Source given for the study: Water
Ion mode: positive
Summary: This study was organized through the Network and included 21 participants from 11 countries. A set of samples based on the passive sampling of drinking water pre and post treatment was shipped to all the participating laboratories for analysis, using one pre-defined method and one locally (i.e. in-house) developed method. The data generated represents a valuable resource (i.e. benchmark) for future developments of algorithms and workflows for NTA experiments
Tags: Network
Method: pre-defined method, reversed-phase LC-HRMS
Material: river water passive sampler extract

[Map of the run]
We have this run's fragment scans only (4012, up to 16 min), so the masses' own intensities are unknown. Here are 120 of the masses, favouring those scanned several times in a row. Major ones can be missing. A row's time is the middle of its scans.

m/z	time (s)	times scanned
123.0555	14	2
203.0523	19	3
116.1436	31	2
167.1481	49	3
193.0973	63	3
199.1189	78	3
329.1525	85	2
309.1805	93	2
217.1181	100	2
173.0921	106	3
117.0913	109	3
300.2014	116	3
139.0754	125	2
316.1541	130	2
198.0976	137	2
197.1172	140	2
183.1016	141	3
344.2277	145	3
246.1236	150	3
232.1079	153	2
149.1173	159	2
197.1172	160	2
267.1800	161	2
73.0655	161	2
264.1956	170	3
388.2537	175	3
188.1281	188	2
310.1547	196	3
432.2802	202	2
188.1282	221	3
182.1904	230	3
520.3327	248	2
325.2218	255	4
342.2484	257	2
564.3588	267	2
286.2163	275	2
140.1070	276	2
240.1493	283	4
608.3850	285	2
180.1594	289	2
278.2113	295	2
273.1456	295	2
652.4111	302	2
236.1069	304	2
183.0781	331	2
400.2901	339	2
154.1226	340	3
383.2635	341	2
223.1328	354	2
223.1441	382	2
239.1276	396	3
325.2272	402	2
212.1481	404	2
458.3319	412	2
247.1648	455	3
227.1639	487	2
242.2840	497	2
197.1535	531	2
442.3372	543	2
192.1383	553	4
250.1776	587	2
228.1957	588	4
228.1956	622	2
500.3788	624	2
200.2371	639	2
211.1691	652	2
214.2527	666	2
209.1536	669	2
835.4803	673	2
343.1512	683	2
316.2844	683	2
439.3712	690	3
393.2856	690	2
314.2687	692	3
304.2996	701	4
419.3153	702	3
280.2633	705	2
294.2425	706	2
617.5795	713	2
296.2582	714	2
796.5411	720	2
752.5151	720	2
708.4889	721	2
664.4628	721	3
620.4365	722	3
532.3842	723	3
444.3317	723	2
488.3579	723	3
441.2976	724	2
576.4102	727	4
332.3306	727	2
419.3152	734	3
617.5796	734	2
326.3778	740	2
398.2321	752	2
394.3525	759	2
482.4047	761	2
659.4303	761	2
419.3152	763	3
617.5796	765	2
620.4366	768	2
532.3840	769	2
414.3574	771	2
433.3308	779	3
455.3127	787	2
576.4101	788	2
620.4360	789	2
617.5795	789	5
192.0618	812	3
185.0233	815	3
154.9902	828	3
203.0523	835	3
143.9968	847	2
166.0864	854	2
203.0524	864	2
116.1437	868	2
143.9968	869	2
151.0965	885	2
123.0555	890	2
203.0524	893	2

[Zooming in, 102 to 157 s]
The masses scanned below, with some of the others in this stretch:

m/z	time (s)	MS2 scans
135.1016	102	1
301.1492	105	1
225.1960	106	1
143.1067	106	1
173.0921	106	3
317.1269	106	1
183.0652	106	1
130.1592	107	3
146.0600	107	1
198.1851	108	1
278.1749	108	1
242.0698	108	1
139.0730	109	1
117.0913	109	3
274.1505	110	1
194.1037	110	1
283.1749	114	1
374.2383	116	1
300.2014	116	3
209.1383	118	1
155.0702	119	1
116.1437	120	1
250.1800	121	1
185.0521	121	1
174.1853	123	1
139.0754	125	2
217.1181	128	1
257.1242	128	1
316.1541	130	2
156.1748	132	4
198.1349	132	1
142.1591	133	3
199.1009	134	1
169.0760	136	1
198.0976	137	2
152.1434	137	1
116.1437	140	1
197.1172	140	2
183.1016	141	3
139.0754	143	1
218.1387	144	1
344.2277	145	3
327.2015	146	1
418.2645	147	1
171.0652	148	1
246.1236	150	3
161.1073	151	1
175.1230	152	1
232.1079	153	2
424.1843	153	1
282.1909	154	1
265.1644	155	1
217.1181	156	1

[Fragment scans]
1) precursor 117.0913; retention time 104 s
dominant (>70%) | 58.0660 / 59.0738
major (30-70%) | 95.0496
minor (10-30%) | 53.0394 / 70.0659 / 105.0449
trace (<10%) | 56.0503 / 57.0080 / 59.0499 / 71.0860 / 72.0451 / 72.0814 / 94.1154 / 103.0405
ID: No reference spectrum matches. Formula: undetermined. Small ions: 72.0814 C4H10N+, 72.0451 C3H6NO+.

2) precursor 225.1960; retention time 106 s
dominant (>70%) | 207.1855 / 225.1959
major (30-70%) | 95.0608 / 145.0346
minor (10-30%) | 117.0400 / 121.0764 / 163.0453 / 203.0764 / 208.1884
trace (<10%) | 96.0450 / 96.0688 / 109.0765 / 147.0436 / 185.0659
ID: Tentative composition C13H25N2O+.
Fragment ions: 225.1959 = C13H25N2O+ precursor; 207.1855 = C13H23N2+ (loss of H2O); 121.0764 = C7H9N2+; 109.0765 = C6H9N2+; 96.0450 = C5H6NO+; 95.0608 = C5H7N2+
Possible structures for C13H24N2O [M+H]+ (probability): 1-(1H-imidazol-2-yl)decan-1-ol, CCCCCCCCCC(O)c1ncc[nH]1, p=0.41; none of these, p=0.59

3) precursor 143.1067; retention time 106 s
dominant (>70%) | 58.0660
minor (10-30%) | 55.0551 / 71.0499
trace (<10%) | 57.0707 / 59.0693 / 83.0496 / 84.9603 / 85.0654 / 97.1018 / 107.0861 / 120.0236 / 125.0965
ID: Ion C8H15O2+, likely [M+H]+ of C8H14O2; structure open.

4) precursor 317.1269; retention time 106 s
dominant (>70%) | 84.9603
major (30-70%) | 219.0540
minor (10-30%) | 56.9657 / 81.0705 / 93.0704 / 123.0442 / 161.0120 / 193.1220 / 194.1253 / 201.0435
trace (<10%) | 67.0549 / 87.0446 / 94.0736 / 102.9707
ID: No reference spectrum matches. Formula: undetermined. Small ions: 123.0442 C7H7O2+, 93.0704 C7H9+, 87.0446 C4H7O2+, 81.0705 C6H9+.

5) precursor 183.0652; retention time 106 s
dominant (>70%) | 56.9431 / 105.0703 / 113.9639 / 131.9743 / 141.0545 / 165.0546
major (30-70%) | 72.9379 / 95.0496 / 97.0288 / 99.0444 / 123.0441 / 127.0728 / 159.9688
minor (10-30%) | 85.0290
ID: Ion C9H11O4+, likely [M+H]+ of C9H10O4; structure open.
Fragment ions: 165.0546 = C9H9O3+ (loss of H2O); 141.0545 = C7H9O3+ (loss of C2H2O); 123.0441 = C7H7O2+ (loss of C2H4O2); 105.0703 = C8H9+ (loss of CH2O4); 99.0444 = C5H7O2+ (loss of C4H4O2); 97.0288 = C5H5O2+ (loss of C4H6O2); 95.0496 = C6H7O+ (loss of C3H4O3); 85.0290 = C4H5O2+ (loss of C5H6O2)

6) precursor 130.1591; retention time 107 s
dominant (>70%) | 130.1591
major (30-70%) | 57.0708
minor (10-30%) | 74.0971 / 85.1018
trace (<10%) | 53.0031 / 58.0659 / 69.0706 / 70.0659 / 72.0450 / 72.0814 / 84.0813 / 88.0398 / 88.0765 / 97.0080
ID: Tentative composition C8H20N+. Likely class: Organonitrogen compounds.
Fragment ions: 130.1591 = C8H20N+ precursor; 85.1018 = C6H13+ (loss of C2H7N); 74.0971 = C4H12N+ (loss of C4H8); 72.0814 = C4H10N+ (loss of C4H10); 69.0706 = C5H9+; 58.0659 = C3H8N+ (loss of C5H12); 57.0708 = C4H9+ (loss of C4H11N)

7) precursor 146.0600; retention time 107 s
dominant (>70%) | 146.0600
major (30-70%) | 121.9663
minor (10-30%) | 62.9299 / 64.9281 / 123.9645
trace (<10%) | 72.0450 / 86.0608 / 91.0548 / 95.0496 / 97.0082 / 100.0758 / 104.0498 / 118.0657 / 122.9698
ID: Tentative composition C9H8NO+. This ion alone may not settle the call. Much of the strong signal is not assigned to this ion.

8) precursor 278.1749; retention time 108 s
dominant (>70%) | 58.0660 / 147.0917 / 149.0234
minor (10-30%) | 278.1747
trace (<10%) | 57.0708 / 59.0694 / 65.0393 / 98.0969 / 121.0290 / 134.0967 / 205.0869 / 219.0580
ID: Ion formula C16H24NO3+; adduct and structure open.
Fragment ions: 278.1747 = C16H24NO3+ precursor; 149.0234 = C8H5O3+; 121.0290 = C7H5O2+; 98.0969 = C6H12N+; 58.0660 = C3H8N+; 57.0708 = C4H9+

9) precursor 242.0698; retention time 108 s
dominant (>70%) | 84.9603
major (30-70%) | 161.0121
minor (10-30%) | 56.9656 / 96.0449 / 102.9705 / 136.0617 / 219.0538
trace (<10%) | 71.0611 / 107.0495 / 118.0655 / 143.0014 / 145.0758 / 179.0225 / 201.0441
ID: Probably not a sample metabolite as such: calcium adduct ion, CaC9H16NO4+.

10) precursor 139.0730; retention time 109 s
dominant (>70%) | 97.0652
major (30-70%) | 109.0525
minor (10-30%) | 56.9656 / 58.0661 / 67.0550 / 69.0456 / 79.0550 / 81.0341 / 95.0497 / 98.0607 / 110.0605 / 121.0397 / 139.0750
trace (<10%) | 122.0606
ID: Ion formula C6H12NaO2+; adduct and structure open. This ion alone may not settle the call.

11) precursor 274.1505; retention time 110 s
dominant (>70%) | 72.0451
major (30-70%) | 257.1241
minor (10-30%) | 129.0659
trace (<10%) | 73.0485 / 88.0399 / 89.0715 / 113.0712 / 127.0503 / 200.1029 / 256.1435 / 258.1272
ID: Tentative composition C10H20N5O4+.
Fragment ions: 129.0659 = C5H9N2O2+; 113.0712 = C5H9N2O+; 72.0451 = C3H6NO+
Possible structures for C10H16N4O4 [M+NH4]+ (probability): CN1C(=O)N(C)C2OC3C(OC21)N(C)C(=O)N3C (in silico), p=0.14; none of these, p=0.86

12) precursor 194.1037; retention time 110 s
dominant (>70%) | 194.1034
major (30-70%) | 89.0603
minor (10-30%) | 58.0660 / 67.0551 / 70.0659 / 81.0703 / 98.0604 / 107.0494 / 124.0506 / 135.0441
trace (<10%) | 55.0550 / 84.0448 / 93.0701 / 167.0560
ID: Tentative composition C8H12N5O+. This spectrum alone may not be enough to confirm it.
Fragment ions: 194.1034 = C8H12N5O+ precursor; 124.0506 = C5H6N3O+ (loss of C3H6N2); 98.0604 = C5H8NO+ (loss of C3H4N4); 84.0448 = C4H6NO+; 70.0659 = C4H8N+; 67.0551 = C5H7+; 58.0660 = C3H8N+; 55.0550 = C4H7+

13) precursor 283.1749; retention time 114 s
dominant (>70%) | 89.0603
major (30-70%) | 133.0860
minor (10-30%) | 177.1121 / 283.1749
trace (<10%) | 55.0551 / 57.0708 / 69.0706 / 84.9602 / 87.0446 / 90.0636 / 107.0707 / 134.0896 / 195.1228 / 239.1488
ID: [M+H]+, C12H26O7, OCCOCCOCCOCCOCCOCCO, Hexaethylene glycol [level 2]. (Organooxygen compounds).
Fragment ions: 283.1749 = C12H27O7+ precursor; 239.1488 = C10H23O6+ (loss of C2H4O); 195.1228 = C8H19O5+ (loss of C4H8O2); 177.1121 = C8H17O4+; 133.0860 = C6H13O3+; 89.0603 = C4H9O2+; 87.0446 = C4H7O2+

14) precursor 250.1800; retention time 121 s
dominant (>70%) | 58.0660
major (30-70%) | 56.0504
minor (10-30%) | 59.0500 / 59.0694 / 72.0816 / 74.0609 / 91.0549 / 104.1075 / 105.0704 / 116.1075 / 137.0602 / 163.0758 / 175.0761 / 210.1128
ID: Ion C15H24NO2+, likely [M+H]+ of C15H23NO2; structure open.
Fragment ions: 163.0758 = C10H11O2+ (loss of C5H13N); 137.0602 = C8H9O2+; 116.1075 = C6H14NO+; 105.0704 = C8H9+; 104.1075 = C5H14NO+; 91.0549 = C7H7+; 74.0609 = C3H8NO+; 72.0816 = C4H10N+; 59.0500 = C3H7O+; 58.0660 = C3H8N+; 56.0504 = C3H6N+
Possible structures for C15H23NO2 [M+H]+ (probability): alprenolol, C=CCc1ccccc1OCC(O)CNC(C)C, p=0.27; Procinolol, CC(C)NCC(O)COc1ccccc1C1CC1, p=0.04; none of these, p=0.69

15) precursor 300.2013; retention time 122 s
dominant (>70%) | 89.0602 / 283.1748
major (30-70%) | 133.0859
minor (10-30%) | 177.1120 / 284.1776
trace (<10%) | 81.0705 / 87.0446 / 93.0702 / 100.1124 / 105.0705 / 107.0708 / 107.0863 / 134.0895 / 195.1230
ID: Appears at about the same time as scan 13, and the two masses fit one molecule, C12H26O7, as [M+H]+ there and [M+NH4]+ here. C12H26O7, seen as [M+NH4]+; assigned to Hexaethylene glycol, OCCOCCOCCOCCOCCOCCO. Likely class: Organooxygen compounds.
Fragment ions: 195.1230 = C8H19O5+; 133.0859 = C6H13O3+; 89.0602 = C4H9O2+
Possible structures for C12H26O7 [M+NH4]+ (probability): Hexaethylene glycol, OCCOCCOCCOCCOCCOCCO, p=0.93; none of these, p=0.07

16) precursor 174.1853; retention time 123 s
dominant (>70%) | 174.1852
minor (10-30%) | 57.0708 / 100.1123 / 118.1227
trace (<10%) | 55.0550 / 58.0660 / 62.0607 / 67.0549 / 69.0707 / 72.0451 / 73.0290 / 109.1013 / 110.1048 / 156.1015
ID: Ion C10H24NO+, likely [M+H]+ of C10H23NO; structure open.
Fragment ions: 174.1852 = C10H24NO+ precursor; 118.1227 = C6H16NO+ (loss of C4H8); 100.1123 = C6H14N+ (loss of C4H10O); 69.0707 = C5H9+; 67.0549 = C5H7+; 62.0607 = C2H8NO+; 58.0660 = C3H8N+; 57.0708 = C4H9+; 55.0550 = C4H7+
Possible structures for C10H23NO [M+H]+ (probability): 2-(dibutylamino)ethanol, CCCCN(CCO)CCCC, p=0.42; none of these, p=0.58

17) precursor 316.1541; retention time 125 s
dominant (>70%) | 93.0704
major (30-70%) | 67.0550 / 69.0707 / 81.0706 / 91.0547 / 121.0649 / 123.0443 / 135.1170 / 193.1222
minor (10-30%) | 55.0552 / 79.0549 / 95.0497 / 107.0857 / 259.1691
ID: Ion formula C18H22NO4+; adduct and structure open.
Fragment ions: 193.1222 = C12H17O2+; 135.1170 = C10H15+; 123.0443 = C7H7O2+; 121.0649 = C8H9O+; 107.0857 = C8H11+; 95.0497 = C6H7O+; 93.0704 = C7H9+; 91.0547 = C7H7+; 81.0706 = C6H9+; 79.0549 = C6H7+; 69.0707 = C5H9+; 67.0550 = C5H7+; 55.0552 = C4H7+

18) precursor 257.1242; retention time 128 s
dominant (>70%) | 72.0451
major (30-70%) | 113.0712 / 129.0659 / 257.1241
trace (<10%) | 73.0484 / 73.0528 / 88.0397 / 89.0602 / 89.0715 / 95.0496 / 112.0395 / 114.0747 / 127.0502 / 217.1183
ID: Ion formula C10H17N4O4+; adduct and structure open.
Fragment ions: 257.1241 = C10H17N4O4+ precursor; 129.0659 = C5H9N2O2+; 127.0502 = C5H7N2O2+; 113.0712 = C5H9N2O+; 72.0451 = C3H6NO+

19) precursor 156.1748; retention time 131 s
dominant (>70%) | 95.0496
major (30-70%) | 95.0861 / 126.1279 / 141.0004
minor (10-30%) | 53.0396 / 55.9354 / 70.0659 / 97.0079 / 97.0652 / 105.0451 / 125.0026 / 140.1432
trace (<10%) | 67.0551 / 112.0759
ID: Tentative composition C10H22N+. Much of the strong signal is not assigned to this ion.

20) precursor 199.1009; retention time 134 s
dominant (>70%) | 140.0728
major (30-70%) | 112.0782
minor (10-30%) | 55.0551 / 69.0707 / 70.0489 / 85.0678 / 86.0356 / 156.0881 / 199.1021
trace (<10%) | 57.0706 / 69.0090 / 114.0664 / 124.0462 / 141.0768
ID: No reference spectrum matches. Formula: undetermined.

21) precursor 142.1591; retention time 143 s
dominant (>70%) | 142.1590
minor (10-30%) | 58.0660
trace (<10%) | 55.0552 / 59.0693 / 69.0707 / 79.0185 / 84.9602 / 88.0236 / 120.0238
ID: Ion formula C9H20N+; adduct and structure open.
Fragment ions: 142.1590 = C9H20N+ precursor; 58.0660 = C3H8N+ (loss of C6H12); 55.0552 = C4H7+ (loss of C5H13N)

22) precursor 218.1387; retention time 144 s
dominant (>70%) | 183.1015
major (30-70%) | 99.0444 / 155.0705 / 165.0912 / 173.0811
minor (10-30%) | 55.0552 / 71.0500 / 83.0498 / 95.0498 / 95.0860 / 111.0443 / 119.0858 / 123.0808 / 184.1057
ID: Ion C10H20NO4+, likely [M+NH4]+ of C10H16O4; structure open.
Fragment ions: 183.1015 = C10H15O3+ (loss of H2O + NH3); 173.0811 = C8H13O4+ (loss of C2H7N); 165.0912 = C10H13O2+ (loss of 2 H2O + NH3); 155.0705 = C8H11O3+; 123.0808 = C8H11O+; 119.0858 = C9H11+; 111.0443 = C6H7O2+; 99.0444 = C5H7O2+; 95.0860 = C7H11+; 95.0498 = C6H7O+; 83.0498 = C5H7O+; 71.0500 = C4H7O+; 55.0552 = C4H7+

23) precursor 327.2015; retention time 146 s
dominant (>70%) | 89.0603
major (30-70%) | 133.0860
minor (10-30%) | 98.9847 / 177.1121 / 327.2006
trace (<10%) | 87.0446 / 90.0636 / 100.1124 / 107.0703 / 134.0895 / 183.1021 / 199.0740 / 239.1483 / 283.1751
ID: C14H30O8, seen as [M+H]+; assigned to heptaethylene glycol, OCCOCCOCCOCCOCCOCCOCCO. Likely class: Organooxygen compounds.
Fragment ions: 327.2006 = C14H31O8+ precursor; 177.1121 = C8H17O4+; 133.0860 = C6H13O3+; 89.0603 = C4H9O2+
Possible structures for C14H30O8 [M+H]+ (probability): heptaethylene glycol, OCCOCCOCCOCCOCCOCCOCCO, p=0.96; none of these, p=0.04

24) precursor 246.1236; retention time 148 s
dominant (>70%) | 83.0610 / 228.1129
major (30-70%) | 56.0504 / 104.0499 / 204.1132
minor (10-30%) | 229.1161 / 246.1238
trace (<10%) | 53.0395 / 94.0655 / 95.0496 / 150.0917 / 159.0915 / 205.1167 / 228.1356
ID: Putatively 4-Acetamidoantipyrine (C13H15N3O2, [M+H]+): CC(=O)Nc1c(C)n(C)n(-c2ccccc2)c1=O. (Azoles).
Fragment ions: 246.1238 = C13H16N3O2+ precursor; 228.1129 = C13H14N3O+ (loss of H2O); 204.1132 = C11H14N3O+ (loss of C2H2O); 159.0915 = C10H11N2+ (loss of C3H5NO2); 104.0499 = C7H6N+; 95.0496 = C6H7O+; 94.0655 = C6H8N+; 83.0610 = C4H7N2+; 56.0504 = C3H6N+

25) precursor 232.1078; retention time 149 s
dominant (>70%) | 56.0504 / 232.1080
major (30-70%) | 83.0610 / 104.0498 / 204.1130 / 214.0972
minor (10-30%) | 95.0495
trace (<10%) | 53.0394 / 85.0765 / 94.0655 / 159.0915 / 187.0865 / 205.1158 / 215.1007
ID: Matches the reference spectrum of 4-Formylaminoantipyrine. Formula C12H13N3O2, ion [M+H]+, structure Cc1c(NC=O)c(=O)n(-c2ccccc2)n1C. Compound class: Organoheterocyclic compounds / Azoles.
Fragment ions: 232.1080 = C12H14N3O2+ precursor; 214.0972 = C12H12N3O+ (loss of H2O); 204.1130 = C11H14N3O+ (loss of CO); 187.0865 = C11H11N2O+ (loss of CH3NO); 159.0915 = C10H11N2+ (loss of C2H3NO2); 104.0498 = C7H6N+; 95.0495 = C6H7O+; 94.0655 = C6H8N+; 85.0765 = C4H9N2+; 83.0610 = C4H7N2+; 56.0504 = C3H6N+; 53.0394 = C4H5+

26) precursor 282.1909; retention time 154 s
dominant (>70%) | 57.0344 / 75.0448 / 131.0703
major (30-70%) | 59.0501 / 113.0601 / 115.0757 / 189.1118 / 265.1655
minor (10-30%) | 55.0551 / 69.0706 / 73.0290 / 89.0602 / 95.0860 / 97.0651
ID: Ion C12H28NO6+, likely [M+NH4]+ of C12H24O6; structure open.
Fragment ions: 265.1655 = C12H25O6+ (loss of NH3); 189.1118 = C9H17O4+; 131.0703 = C6H11O3+; 115.0757 = C6H11O2+; 113.0601 = C6H9O2+; 97.0651 = C6H9O+; 95.0860 = C7H11+; 89.0602 = C4H9O2+; 75.0448 = C3H7O2+; 73.0290 = C3H5O2+; 69.0706 = C5H9+; 59.0501 = C3H7O+; 57.0344 = C3H5O+; 55.0551 = C4H7+

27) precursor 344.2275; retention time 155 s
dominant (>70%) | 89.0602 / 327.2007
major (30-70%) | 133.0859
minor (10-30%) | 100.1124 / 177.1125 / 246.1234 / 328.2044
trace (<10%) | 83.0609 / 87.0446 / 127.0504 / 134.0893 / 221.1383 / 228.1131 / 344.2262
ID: Comes out with scan 23, and together they fit one molecule, C14H30O8, as [M+H]+ there and [M+NH4]+ here. C14H30O8, seen as [M+NH4]+; assigned to heptaethylene glycol, OCCOCCOCCOCCOCCOCCOCCO. Likely class: Organooxygen compounds.
Fragment ions: 344.2262 = C14H34NO8+ precursor; 177.1125 = C8H17O4+; 133.0859 = C6H13O3+; 89.0602 = C4H9O2+; 87.0446 = C4H7O2+
Possible structures for C14H30O8 [M+NH4]+ (probability): heptaethylene glycol, OCCOCCOCCOCCOCCOCCOCCO, p=0.93; none of these, p=0.07

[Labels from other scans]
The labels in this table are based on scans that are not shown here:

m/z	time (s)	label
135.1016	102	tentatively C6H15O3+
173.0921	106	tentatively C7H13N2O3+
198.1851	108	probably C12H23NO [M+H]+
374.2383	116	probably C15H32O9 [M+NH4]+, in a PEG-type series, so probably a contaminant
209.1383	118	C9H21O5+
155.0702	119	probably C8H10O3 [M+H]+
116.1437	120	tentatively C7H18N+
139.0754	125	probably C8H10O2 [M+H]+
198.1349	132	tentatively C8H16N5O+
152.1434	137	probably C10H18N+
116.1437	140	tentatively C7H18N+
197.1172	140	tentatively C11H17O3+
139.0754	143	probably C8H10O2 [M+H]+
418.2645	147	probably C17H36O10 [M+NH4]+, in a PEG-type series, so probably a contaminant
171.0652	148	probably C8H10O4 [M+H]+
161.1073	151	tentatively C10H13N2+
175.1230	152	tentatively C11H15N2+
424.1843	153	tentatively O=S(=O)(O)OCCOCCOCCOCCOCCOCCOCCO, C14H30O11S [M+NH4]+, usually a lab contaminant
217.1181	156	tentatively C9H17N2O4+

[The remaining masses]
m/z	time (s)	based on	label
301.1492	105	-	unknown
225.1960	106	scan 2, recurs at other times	tentatively C13H25N2O+ (perhaps background, or a peak's tail)
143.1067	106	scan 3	probably C8H14O2 [M+H]+
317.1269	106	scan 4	unknown
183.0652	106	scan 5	probably C9H10O4 [M+H]+
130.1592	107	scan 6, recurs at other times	tentatively C8H20N+ (perhaps background, or a peak's tail)
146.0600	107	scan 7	tentatively C9H8NO+ (the spectrum may be mixed)
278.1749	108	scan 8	C16H24NO3+
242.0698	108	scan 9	probably a calcium adduct ion
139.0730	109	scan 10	probably C6H12NaO2+
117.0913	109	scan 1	unknown
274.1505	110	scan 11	tentatively C10H20N5O4+
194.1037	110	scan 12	tentatively C8H12N5O+
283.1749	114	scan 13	putatively Hexaethylene glycol, C12H26O7 [M+H]+, usually a lab contaminant
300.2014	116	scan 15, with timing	probably [M+NH4]+ of the molecule that gives 283.1749 (putatively Hexaethylene glycol), usually a lab contaminant
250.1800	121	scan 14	probably C15H23NO2 [M+H]+
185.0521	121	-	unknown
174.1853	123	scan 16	probably C10H23NO [M+H]+
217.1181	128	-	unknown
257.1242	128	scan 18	C10H17N4O4+
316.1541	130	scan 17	C18H22NO4+
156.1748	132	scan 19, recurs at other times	tentatively C10H22N+ (the spectrum may be mixed) (perhaps background, or a peak's tail)
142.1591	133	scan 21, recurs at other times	C9H20N+ (perhaps background, or a peak's tail)
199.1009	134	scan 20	unknown
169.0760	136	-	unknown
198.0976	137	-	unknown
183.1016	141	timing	probably [M+H-H2O]+ of the molecule that gives 218.1387 (C10H16O4)
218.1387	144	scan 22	probably C10H16O4 [M+NH4]+
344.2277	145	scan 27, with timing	probably [M+NH4]+ of the molecule that gives 327.2015 (heptaethylene glycol), usually a lab contaminant
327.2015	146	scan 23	heptaethylene glycol, C14H30O8 [M+H]+, usually a lab contaminant
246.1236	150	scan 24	putatively 4-Acetamidoantipyrine, C13H15N3O2 [M+H]+
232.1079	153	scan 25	putatively 4-Formylaminoantipyrine, C12H13N3O2 [M+H]+
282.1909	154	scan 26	probably C12H24O6 [M+NH4]+
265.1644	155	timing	probably [M+H]+ of the molecule that gives 282.1909 (C12H24O6)

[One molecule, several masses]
- At 114 s, 2 masses probably come from one molecule, putatively Hexaethylene glycol (C12H26O7), usually a lab contaminant: 283.1749 [M+H]+ and 300.2014 [M+NH4]+.
- At 144 s, 2 masses probably come from one molecule, C10H16O4: 218.1387 [M+NH4]+ and 183.1016 [M+H-H2O]+.
- At 146 s, 2 masses probably come from one molecule, heptaethylene glycol (C14H30O8), usually a lab contaminant: 327.2015 [M+H]+ and 344.2277 [M+NH4]+.
- At 154 s, 2 masses probably come from one molecule, C12H24O6: 282.1909 [M+NH4]+ and 265.1644 [M+H]+.